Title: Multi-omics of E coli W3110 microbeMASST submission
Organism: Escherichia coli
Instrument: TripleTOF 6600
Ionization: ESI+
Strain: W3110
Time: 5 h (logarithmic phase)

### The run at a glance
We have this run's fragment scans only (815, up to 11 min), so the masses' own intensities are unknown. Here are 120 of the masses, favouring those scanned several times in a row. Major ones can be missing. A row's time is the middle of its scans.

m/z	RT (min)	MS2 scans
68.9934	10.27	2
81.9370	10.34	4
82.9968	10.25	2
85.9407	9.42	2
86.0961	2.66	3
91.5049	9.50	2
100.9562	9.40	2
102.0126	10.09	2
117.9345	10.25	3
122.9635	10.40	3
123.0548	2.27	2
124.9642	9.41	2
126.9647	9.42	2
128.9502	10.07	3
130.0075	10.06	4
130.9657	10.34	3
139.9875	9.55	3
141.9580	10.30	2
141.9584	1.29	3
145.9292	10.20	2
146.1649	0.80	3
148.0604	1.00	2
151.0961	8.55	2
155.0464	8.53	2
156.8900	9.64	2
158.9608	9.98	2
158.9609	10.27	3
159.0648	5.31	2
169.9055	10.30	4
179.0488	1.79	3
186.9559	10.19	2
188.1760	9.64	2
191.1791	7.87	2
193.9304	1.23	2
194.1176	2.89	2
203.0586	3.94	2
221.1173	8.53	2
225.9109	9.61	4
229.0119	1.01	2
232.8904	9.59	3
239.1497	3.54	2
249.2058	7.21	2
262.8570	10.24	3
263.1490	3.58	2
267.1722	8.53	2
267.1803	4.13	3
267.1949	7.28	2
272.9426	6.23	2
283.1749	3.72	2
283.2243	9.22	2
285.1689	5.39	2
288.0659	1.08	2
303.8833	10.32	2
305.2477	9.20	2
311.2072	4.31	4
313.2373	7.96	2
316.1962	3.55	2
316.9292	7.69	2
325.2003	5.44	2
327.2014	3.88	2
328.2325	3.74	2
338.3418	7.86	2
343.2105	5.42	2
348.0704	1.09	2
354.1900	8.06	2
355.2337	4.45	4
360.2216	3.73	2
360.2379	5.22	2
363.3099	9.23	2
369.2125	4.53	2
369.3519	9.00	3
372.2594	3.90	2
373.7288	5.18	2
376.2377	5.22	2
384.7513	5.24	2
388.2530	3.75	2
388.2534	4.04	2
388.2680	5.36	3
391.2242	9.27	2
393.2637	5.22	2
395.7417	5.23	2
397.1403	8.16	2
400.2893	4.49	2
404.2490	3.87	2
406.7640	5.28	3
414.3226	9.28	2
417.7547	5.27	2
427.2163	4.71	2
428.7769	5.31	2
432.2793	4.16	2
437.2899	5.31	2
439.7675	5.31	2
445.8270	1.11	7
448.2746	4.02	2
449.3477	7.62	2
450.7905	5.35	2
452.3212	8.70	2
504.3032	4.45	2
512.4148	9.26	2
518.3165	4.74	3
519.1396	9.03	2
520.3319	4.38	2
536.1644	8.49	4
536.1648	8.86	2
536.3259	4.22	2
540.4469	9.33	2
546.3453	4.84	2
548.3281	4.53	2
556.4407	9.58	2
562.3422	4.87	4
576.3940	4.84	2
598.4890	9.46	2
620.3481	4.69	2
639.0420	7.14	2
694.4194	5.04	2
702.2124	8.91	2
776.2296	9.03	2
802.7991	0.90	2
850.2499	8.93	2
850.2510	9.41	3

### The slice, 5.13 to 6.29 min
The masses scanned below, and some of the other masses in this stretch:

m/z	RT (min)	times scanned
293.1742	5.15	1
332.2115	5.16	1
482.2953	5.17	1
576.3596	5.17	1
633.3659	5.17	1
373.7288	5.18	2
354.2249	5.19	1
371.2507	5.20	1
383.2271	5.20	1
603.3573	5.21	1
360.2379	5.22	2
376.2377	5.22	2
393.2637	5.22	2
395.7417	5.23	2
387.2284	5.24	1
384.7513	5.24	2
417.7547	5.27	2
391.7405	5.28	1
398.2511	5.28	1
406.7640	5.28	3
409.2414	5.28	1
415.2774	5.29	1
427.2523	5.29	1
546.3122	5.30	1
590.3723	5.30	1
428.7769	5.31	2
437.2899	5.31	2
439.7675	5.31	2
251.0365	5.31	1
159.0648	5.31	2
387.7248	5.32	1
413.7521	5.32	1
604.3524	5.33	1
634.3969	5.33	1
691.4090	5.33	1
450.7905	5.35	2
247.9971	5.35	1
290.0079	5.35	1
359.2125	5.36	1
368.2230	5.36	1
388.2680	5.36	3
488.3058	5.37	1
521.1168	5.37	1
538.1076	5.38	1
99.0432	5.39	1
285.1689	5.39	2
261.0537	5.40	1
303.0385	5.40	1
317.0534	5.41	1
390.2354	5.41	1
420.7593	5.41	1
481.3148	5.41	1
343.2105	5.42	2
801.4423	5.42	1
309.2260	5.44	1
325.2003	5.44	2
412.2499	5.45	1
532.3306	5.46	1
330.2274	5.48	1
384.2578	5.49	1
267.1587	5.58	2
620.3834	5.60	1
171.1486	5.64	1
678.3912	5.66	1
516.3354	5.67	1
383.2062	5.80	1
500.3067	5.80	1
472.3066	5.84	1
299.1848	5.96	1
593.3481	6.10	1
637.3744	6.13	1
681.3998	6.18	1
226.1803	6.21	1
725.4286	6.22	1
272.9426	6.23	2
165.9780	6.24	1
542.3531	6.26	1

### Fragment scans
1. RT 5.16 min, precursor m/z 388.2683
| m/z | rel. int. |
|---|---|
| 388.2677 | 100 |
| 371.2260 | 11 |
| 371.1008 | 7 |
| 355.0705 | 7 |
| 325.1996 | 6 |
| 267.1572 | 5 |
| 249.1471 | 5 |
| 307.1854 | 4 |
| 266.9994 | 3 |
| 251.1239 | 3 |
Unknown.

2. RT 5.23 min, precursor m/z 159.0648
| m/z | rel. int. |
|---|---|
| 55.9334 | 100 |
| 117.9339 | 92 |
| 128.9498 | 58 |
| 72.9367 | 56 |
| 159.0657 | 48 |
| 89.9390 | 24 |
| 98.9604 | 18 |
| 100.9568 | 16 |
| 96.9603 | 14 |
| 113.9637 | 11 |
Ion formula C7H11O4+; adduct and structure open. A better scan would help confirm this. Much of the strong signal is not assigned to this ion.

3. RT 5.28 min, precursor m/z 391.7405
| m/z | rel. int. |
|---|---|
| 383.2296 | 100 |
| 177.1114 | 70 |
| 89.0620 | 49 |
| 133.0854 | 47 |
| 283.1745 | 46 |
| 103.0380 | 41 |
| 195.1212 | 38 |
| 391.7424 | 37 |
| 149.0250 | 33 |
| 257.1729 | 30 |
By mass alone: 103.0380 C4H7O3+.

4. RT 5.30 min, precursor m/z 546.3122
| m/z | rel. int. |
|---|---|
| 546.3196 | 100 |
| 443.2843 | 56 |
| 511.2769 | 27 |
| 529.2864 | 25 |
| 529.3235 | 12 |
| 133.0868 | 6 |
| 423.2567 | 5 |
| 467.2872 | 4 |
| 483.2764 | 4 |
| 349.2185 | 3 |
Losses from the precursor: NH3 to 529.2864.

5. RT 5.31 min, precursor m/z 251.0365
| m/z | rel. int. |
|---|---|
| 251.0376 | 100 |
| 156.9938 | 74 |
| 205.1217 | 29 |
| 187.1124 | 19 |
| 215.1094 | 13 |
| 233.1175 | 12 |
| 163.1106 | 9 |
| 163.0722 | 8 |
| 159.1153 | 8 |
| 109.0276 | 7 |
Tentatively Bisphenol S, O=S(=O)(c1ccc(O)cc1)c1ccc(O)cc1 (C12H10O4S, [M+H]+).

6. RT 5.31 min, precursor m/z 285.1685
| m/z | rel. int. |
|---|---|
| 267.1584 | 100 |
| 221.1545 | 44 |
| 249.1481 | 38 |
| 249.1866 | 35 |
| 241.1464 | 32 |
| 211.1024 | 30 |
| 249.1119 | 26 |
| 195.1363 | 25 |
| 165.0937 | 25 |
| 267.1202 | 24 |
Ion formula C15H25O5+; adduct and structure open.

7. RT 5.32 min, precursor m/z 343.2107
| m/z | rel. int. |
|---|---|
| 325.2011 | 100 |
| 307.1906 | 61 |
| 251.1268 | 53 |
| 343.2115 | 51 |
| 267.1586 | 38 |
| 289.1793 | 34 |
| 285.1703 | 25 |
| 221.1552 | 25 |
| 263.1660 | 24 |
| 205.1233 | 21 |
Ion C18H31O6+, likely [M+H]+ of C18H30O6; structure open. Estimated probability 0.79.
Peak assignments: 343.2115 C18H31O6+ (precursor); 325.2011 C18H29O5+ loss of H2O; 307.1906 C18H27O4+ loss of 2 H2O; 289.1793 C18H25O3+ loss of 3 H2O; 285.1703 C15H25O5+ loss of C3H6O; 267.1586 C15H23O4+ loss of C3H8O2

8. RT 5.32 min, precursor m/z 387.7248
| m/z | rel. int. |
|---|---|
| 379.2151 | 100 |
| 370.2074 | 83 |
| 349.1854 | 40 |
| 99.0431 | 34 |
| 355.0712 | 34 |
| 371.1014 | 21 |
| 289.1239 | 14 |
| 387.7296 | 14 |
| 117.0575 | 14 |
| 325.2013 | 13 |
No annotation.

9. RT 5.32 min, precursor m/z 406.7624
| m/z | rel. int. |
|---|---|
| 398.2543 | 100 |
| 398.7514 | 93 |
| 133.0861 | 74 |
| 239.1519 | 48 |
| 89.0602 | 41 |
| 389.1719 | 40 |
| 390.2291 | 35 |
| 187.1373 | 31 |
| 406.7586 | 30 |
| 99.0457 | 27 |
By mass alone: 133.0861 C6H13O3+, 89.0602 C4H9O2+. Possible markers: 133.0861 (polyethylene glycol unit), 89.0602 (polyethylene glycol unit).

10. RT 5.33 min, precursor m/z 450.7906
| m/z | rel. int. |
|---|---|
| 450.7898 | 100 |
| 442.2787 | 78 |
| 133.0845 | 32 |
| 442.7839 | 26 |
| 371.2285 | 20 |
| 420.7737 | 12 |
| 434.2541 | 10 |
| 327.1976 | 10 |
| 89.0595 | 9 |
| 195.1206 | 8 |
By mass alone: 89.0595 C4H9O2+.

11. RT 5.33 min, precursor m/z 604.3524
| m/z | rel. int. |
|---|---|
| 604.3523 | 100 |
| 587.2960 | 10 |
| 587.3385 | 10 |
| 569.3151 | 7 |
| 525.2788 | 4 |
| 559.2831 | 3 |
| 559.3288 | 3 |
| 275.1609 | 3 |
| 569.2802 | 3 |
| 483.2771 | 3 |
Losses from the precursor: H2O + NH3 to 569.3151, CH3NO to 559.3288.

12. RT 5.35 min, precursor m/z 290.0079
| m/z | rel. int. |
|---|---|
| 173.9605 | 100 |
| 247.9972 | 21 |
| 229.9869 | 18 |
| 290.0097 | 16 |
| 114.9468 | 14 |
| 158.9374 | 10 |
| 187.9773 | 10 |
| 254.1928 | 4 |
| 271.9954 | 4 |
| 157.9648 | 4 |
Losses from the precursor: C2H2O to 247.9972, C2H4O2 to 229.9869.

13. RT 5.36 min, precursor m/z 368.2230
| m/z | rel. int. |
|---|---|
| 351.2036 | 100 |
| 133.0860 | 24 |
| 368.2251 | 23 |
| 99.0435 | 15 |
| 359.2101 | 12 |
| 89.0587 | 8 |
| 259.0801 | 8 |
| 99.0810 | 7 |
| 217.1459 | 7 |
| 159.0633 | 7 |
By mass alone: 133.0860 C6H13O3+, 99.0810 C6H11O+, 89.0587 C4H9O2+. Possible markers: 133.0860 (polyethylene glycol unit).

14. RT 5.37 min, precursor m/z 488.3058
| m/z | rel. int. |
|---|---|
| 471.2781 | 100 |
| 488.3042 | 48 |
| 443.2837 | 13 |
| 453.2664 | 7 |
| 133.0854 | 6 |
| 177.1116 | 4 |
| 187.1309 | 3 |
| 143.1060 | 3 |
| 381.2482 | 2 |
Losses from the precursor: NH3 to 471.2781, CH3NO to 443.2837.

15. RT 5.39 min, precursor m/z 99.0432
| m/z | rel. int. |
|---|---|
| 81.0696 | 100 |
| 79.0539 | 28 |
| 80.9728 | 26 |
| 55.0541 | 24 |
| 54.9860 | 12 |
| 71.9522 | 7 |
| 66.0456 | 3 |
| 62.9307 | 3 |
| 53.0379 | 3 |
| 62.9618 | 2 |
Losses from the precursor: CO2 to 55.0541. By mass alone: 55.0541 C4H7+.

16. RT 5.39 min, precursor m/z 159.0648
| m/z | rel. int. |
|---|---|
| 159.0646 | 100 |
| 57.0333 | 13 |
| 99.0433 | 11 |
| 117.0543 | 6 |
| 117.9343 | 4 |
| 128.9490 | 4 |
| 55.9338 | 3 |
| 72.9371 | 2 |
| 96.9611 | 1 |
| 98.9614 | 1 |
Ion formula C7H11O4+; adduct and structure open. Estimated probability 1.00.
Peak assignments: 159.0646 C7H11O4+ (precursor); 117.0543 C5H9O3+ loss of C2H2O; 99.0433 C5H7O2+ loss of C2H4O2; 57.0333 C3H5O+

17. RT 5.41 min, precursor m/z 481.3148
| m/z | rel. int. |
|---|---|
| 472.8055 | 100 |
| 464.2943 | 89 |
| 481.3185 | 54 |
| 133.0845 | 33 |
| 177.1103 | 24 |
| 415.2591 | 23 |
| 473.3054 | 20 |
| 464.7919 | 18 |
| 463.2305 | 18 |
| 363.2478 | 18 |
Best ion formula, uncertain: C25H46NaO7+. The call may need more than this one scan.

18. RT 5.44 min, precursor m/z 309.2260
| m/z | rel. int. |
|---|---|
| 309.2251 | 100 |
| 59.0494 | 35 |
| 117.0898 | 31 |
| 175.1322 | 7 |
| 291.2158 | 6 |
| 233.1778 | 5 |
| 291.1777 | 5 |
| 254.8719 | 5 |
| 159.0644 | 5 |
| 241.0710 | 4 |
[M+H]+ of C15H32O6; a weak lead is PPG (5), CC(O)COC(C)COC(C)COC(C)COC(C)CO or something close to it. Estimated probability 0.60. Class: Organooxygen compounds.
Peak assignments: 309.2251 C15H33O6+ (precursor); 291.2158 C15H31O5+ loss of H2O; 175.1322 C9H19O3+; 159.0644 C7H11O4+; 117.0898 C6H13O2+; 59.0494 C3H7O+
Candidates for C15H32O6 [M+H]+, with the chance of each: 43% PPG (5), CC(O)COC(C)COC(C)COC(C)COC(C)CO; 9% CC(O)COC(C)COCC(C)OCC(C)OCC(C)O; 3% CC(O)COCC(C)OC(C)COCC(C)OC(C)CO; 45% none of these

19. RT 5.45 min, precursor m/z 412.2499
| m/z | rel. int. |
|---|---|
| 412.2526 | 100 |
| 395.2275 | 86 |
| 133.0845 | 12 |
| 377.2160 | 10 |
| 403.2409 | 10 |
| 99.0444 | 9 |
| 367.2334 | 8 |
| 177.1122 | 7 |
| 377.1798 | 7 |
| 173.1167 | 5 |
By mass alone: 99.0444 C5H7O2+.

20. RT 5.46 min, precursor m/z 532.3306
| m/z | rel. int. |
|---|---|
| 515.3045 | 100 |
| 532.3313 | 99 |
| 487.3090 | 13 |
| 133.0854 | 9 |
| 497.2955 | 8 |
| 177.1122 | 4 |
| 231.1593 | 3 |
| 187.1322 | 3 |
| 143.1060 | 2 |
Losses from the precursor: NH3 to 515.3045, CH3NO to 487.3090.

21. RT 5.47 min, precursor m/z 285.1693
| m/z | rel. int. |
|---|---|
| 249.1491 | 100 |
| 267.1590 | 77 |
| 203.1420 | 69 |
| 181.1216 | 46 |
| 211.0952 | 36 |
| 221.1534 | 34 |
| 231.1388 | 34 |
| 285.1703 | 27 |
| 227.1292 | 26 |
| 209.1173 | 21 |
Ion formula C15H25O5+; adduct and structure open. Estimated probability 1.00.
Peak assignments: 285.1703 C15H25O5+ (precursor); 267.1590 C15H23O4+ loss of H2O; 249.1491 C15H21O3+ loss of 2 H2O; 231.1388 C15H19O2+ loss of 3 H2O; 221.1534 C14H21O2+ loss of CH2O2 + H2O; 211.0952 C11H15O4+ loss of C4H10O; 209.1173 C12H17O3+ loss of C3H8O2; 203.1420 C14H19O+; 181.1216 C11H17O2+

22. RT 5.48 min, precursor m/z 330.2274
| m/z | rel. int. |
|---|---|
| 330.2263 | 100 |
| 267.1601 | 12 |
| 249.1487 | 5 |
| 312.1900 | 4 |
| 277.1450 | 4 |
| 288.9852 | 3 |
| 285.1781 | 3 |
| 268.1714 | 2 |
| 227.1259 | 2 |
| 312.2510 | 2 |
[M+NH4]+ of C17H28O5; a weak lead is Arteether, CCOC1OC2OC3(C)CCC4C(C)CCC(C1C)C24OO3 or something close to it.

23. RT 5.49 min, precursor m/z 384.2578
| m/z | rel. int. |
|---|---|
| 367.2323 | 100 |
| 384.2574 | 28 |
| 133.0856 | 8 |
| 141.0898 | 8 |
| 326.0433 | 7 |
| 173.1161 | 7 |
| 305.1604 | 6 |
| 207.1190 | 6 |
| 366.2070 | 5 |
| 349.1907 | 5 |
Formula candidates: C17H38NO8+, score 0.55. The first would be C17H34O8 as [M+NH4]+. Assuming C17H38NO8+: peaks explained: 367.2323 C17H35O8+, 173.1161 C9H17O3+, 141.0898 C8H13O2+, 133.0856 C6H13O3+.

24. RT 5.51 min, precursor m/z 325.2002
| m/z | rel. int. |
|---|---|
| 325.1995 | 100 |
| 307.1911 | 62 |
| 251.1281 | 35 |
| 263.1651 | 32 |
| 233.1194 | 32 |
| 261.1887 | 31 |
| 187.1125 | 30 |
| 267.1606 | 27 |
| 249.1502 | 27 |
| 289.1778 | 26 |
Elutes with scan 7, and the two masses fit one molecule, C18H30O6, as [M+H]+ there and [M+H-H2O]+ here. That would make the ion C18H29O5+.

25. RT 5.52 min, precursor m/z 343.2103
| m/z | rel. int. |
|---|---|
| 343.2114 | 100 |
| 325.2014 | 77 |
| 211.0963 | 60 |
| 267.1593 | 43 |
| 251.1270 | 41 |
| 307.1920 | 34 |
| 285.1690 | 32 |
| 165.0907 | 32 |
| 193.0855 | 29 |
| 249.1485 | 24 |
Best ion formula, uncertain: C18H31O6+. Estimated probability 0.82.
Peak assignments: 343.2114 C18H31O6+ (precursor); 325.2014 C18H29O5+ loss of H2O; 285.1690 C15H25O5+ loss of C3H6O; 267.1593 C15H23O4+ loss of C3H8O2; 249.1485 C15H21O3+; 211.0963 C11H15O4+; 165.0907 C10H13O2+

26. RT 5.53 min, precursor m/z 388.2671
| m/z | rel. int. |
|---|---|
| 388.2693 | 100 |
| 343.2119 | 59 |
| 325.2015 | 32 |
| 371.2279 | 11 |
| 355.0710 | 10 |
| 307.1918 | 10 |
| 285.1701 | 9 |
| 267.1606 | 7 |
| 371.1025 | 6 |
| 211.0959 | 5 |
Formula candidates: C20H38NO6+, score 0.12.

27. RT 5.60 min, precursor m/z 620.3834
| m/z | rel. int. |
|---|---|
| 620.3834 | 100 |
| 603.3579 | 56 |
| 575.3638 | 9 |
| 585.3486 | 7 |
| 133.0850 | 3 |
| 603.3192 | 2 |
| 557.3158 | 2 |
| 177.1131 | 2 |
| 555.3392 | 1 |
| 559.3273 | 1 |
Formula candidates: C31H60NO7P2+, score 0.27. Losses from the precursor: NH3 to 603.3579.

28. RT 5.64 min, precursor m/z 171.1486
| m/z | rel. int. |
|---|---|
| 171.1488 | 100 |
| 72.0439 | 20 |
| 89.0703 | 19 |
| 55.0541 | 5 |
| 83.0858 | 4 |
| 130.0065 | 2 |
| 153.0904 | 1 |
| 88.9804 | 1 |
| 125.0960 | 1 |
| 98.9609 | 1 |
Ion C9H19N2O+, likely [M+H]+ of C9H18N2O; structure open. Estimated probability 0.89.
Peak assignments: 171.1488 C9H19N2O+ (precursor); 125.0960 C8H13O+ loss of CH6N2; 89.0703 C3H9N2O+ loss of C6H10; 83.0858 C6H11+ loss of C3H8N2O; 72.0439 C3H6NO+ loss of C6H13N; 55.0541 C4H7+
Candidates for C9H18N2O [M+H]+, with the chance of each: 28% 3-Cyclohexyl-1,1-dimethylurea, CN(C)C(=O)NC1CCCCC1; 72% none of these

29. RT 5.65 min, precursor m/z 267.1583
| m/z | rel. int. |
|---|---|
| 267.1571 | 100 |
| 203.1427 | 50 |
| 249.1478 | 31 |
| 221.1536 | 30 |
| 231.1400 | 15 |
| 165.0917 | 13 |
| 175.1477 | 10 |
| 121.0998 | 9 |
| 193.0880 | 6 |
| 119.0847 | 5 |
Ion formula C15H23O4+; adduct and structure open. Estimated probability 0.99.
Peak assignments: 267.1571 C15H23O4+ (precursor); 249.1478 C15H21O3+ loss of H2O; 221.1536 C14H21O2+ loss of CH2O2; 203.1427 C14H19O+ loss of CH2O2 + H2O; 175.1477 C13H19+ loss of C2H4O4; 121.0998 C9H13+; 119.0847 C9H11+

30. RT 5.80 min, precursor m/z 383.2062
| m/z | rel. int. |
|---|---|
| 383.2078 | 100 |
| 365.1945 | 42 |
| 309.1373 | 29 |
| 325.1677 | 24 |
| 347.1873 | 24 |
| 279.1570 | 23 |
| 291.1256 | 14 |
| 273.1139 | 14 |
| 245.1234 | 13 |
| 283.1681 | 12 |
Losses from the precursor: H2O to 365.1945.

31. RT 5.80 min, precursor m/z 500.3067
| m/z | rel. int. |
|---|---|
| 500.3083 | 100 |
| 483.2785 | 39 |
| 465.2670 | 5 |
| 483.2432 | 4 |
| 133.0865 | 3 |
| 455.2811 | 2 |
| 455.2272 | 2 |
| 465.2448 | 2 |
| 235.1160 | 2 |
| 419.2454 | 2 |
Losses from the precursor: NH3 to 483.2785, H2O + NH3 to 465.2670.

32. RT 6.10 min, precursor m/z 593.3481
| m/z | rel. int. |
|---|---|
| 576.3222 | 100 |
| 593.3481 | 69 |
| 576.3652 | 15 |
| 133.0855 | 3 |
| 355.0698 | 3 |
Formula candidates: C37H45N4O3+, score 0.29; C24H53N2O14+, score 0.10. Losses from the precursor: NH3 to 576.3222.

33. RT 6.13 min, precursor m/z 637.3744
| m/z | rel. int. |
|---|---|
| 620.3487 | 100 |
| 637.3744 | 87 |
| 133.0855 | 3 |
Formula candidates: C39H49N4O4+, score 0.37. Losses from the precursor: NH3 to 620.3487.

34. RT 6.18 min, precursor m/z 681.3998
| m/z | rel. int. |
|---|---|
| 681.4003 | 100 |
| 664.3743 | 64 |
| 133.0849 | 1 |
Formula candidates: C41H53N4O5+, score 0.28. Losses from the precursor: NH3 to 664.3743.

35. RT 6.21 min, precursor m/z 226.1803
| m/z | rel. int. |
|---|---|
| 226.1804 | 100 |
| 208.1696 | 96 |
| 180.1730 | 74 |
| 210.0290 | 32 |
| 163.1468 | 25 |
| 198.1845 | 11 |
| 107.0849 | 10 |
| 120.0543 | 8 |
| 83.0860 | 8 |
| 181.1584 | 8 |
Ion formula C13H24NO2+; adduct and structure open. Estimated probability 0.99.
Peak assignments: 226.1804 C13H24NO2+ (precursor); 208.1696 C13H22NO+ loss of H2O; 198.1845 C12H24NO+ loss of CO; 181.1584 C12H21O+ loss of CH3NO; 180.1730 C12H22N+ loss of CH2O2; 163.1468 C12H19+ loss of CH5NO2; 107.0849 C8H11+; 83.0860 C6H11+

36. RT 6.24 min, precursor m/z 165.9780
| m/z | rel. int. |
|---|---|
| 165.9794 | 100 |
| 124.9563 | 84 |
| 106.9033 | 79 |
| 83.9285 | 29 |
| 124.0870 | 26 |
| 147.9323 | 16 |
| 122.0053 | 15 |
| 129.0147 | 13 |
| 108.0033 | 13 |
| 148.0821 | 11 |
Reads as inorganic or metal-containing ion. Estimated probability 0.80.

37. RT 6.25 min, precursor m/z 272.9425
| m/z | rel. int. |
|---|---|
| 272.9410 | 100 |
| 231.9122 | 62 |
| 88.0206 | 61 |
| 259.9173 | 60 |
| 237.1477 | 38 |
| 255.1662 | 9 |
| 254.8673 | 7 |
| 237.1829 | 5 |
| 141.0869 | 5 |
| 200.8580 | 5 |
Unknown.

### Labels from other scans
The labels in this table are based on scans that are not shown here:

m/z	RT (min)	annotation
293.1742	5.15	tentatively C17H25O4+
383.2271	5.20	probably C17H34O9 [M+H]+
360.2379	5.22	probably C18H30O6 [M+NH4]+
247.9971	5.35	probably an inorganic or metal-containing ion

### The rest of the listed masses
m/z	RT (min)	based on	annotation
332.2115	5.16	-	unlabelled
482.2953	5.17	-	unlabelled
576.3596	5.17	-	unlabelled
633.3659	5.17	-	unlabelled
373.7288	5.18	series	likely a PEG-type polymer or detergent, in a series 44.026 Da apart in neutral mass
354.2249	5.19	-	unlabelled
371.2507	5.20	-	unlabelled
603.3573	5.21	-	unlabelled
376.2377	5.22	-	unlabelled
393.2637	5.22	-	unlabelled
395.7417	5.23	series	likely a PEG-type polymer or detergent, in a series 44.026 Da apart in neutral mass
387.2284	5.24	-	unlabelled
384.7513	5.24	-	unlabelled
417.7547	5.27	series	likely a PEG-type polymer or detergent, in a series 44.026 Da apart in neutral mass
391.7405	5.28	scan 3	unlabelled
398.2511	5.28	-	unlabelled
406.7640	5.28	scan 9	unlabelled
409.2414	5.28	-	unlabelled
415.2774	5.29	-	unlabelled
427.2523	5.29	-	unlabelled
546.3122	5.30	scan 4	unlabelled
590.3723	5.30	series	likely a PEG-type polymer or detergent, in a series 44.026 Da apart in neutral mass
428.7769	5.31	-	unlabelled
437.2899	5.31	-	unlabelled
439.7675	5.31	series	likely a PEG-type polymer or detergent, in a series 44.026 Da apart in neutral mass
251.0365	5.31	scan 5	tentatively Bisphenol S, C12H10O4S [M+H]+, usually a lab contaminant
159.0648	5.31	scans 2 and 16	probably C7H11O4+ (the spectrum may be mixed)
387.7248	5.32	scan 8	unlabelled
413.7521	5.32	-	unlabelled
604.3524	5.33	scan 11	unlabelled
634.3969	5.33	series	likely a PEG-type polymer or detergent, in a series 44.026 Da apart in neutral mass
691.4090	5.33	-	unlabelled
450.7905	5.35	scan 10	unlabelled
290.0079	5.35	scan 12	unlabelled
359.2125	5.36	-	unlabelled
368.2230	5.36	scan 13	unlabelled
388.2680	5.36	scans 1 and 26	unlabelled
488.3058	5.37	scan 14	unlabelled
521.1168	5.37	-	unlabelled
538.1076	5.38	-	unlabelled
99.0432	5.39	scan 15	unlabelled
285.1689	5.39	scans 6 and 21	probably C15H25O5+
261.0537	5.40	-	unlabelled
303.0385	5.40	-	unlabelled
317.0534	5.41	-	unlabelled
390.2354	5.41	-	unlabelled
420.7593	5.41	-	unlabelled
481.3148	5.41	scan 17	tentatively C25H46NaO7+
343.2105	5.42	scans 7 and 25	probably C18H30O6 [M+H]+
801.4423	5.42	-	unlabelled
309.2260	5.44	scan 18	tentatively PPG (5) or an isomer, C15H32O6 [M+H]+, usually a lab contaminant
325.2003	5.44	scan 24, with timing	probably [M+H-H2O]+ of the molecule that gives 343.2105 (C18H30O6)
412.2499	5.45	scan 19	unlabelled
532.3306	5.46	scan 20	unlabelled
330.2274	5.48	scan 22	tentatively Arteether or an isomer, C17H28O5 [M+NH4]+
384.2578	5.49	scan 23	unlabelled
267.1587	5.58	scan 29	C15H23O4+
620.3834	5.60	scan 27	unlabelled
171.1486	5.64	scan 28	probably C9H18N2O [M+H]+
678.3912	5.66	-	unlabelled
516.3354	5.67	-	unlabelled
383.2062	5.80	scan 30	unlabelled
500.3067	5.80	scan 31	unlabelled
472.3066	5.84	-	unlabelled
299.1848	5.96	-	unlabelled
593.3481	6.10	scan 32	unlabelled
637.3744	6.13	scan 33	unlabelled
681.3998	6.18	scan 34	unlabelled
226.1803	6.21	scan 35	C13H24NO2+
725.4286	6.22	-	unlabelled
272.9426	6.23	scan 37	unlabelled
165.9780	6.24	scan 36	probably an inorganic or metal-containing ion
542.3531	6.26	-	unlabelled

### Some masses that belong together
- At 5.42 min, 2 masses probably come from one molecule, C18H30O6: 343.2105 [M+H]+ and 325.2003 [M+H-H2O]+.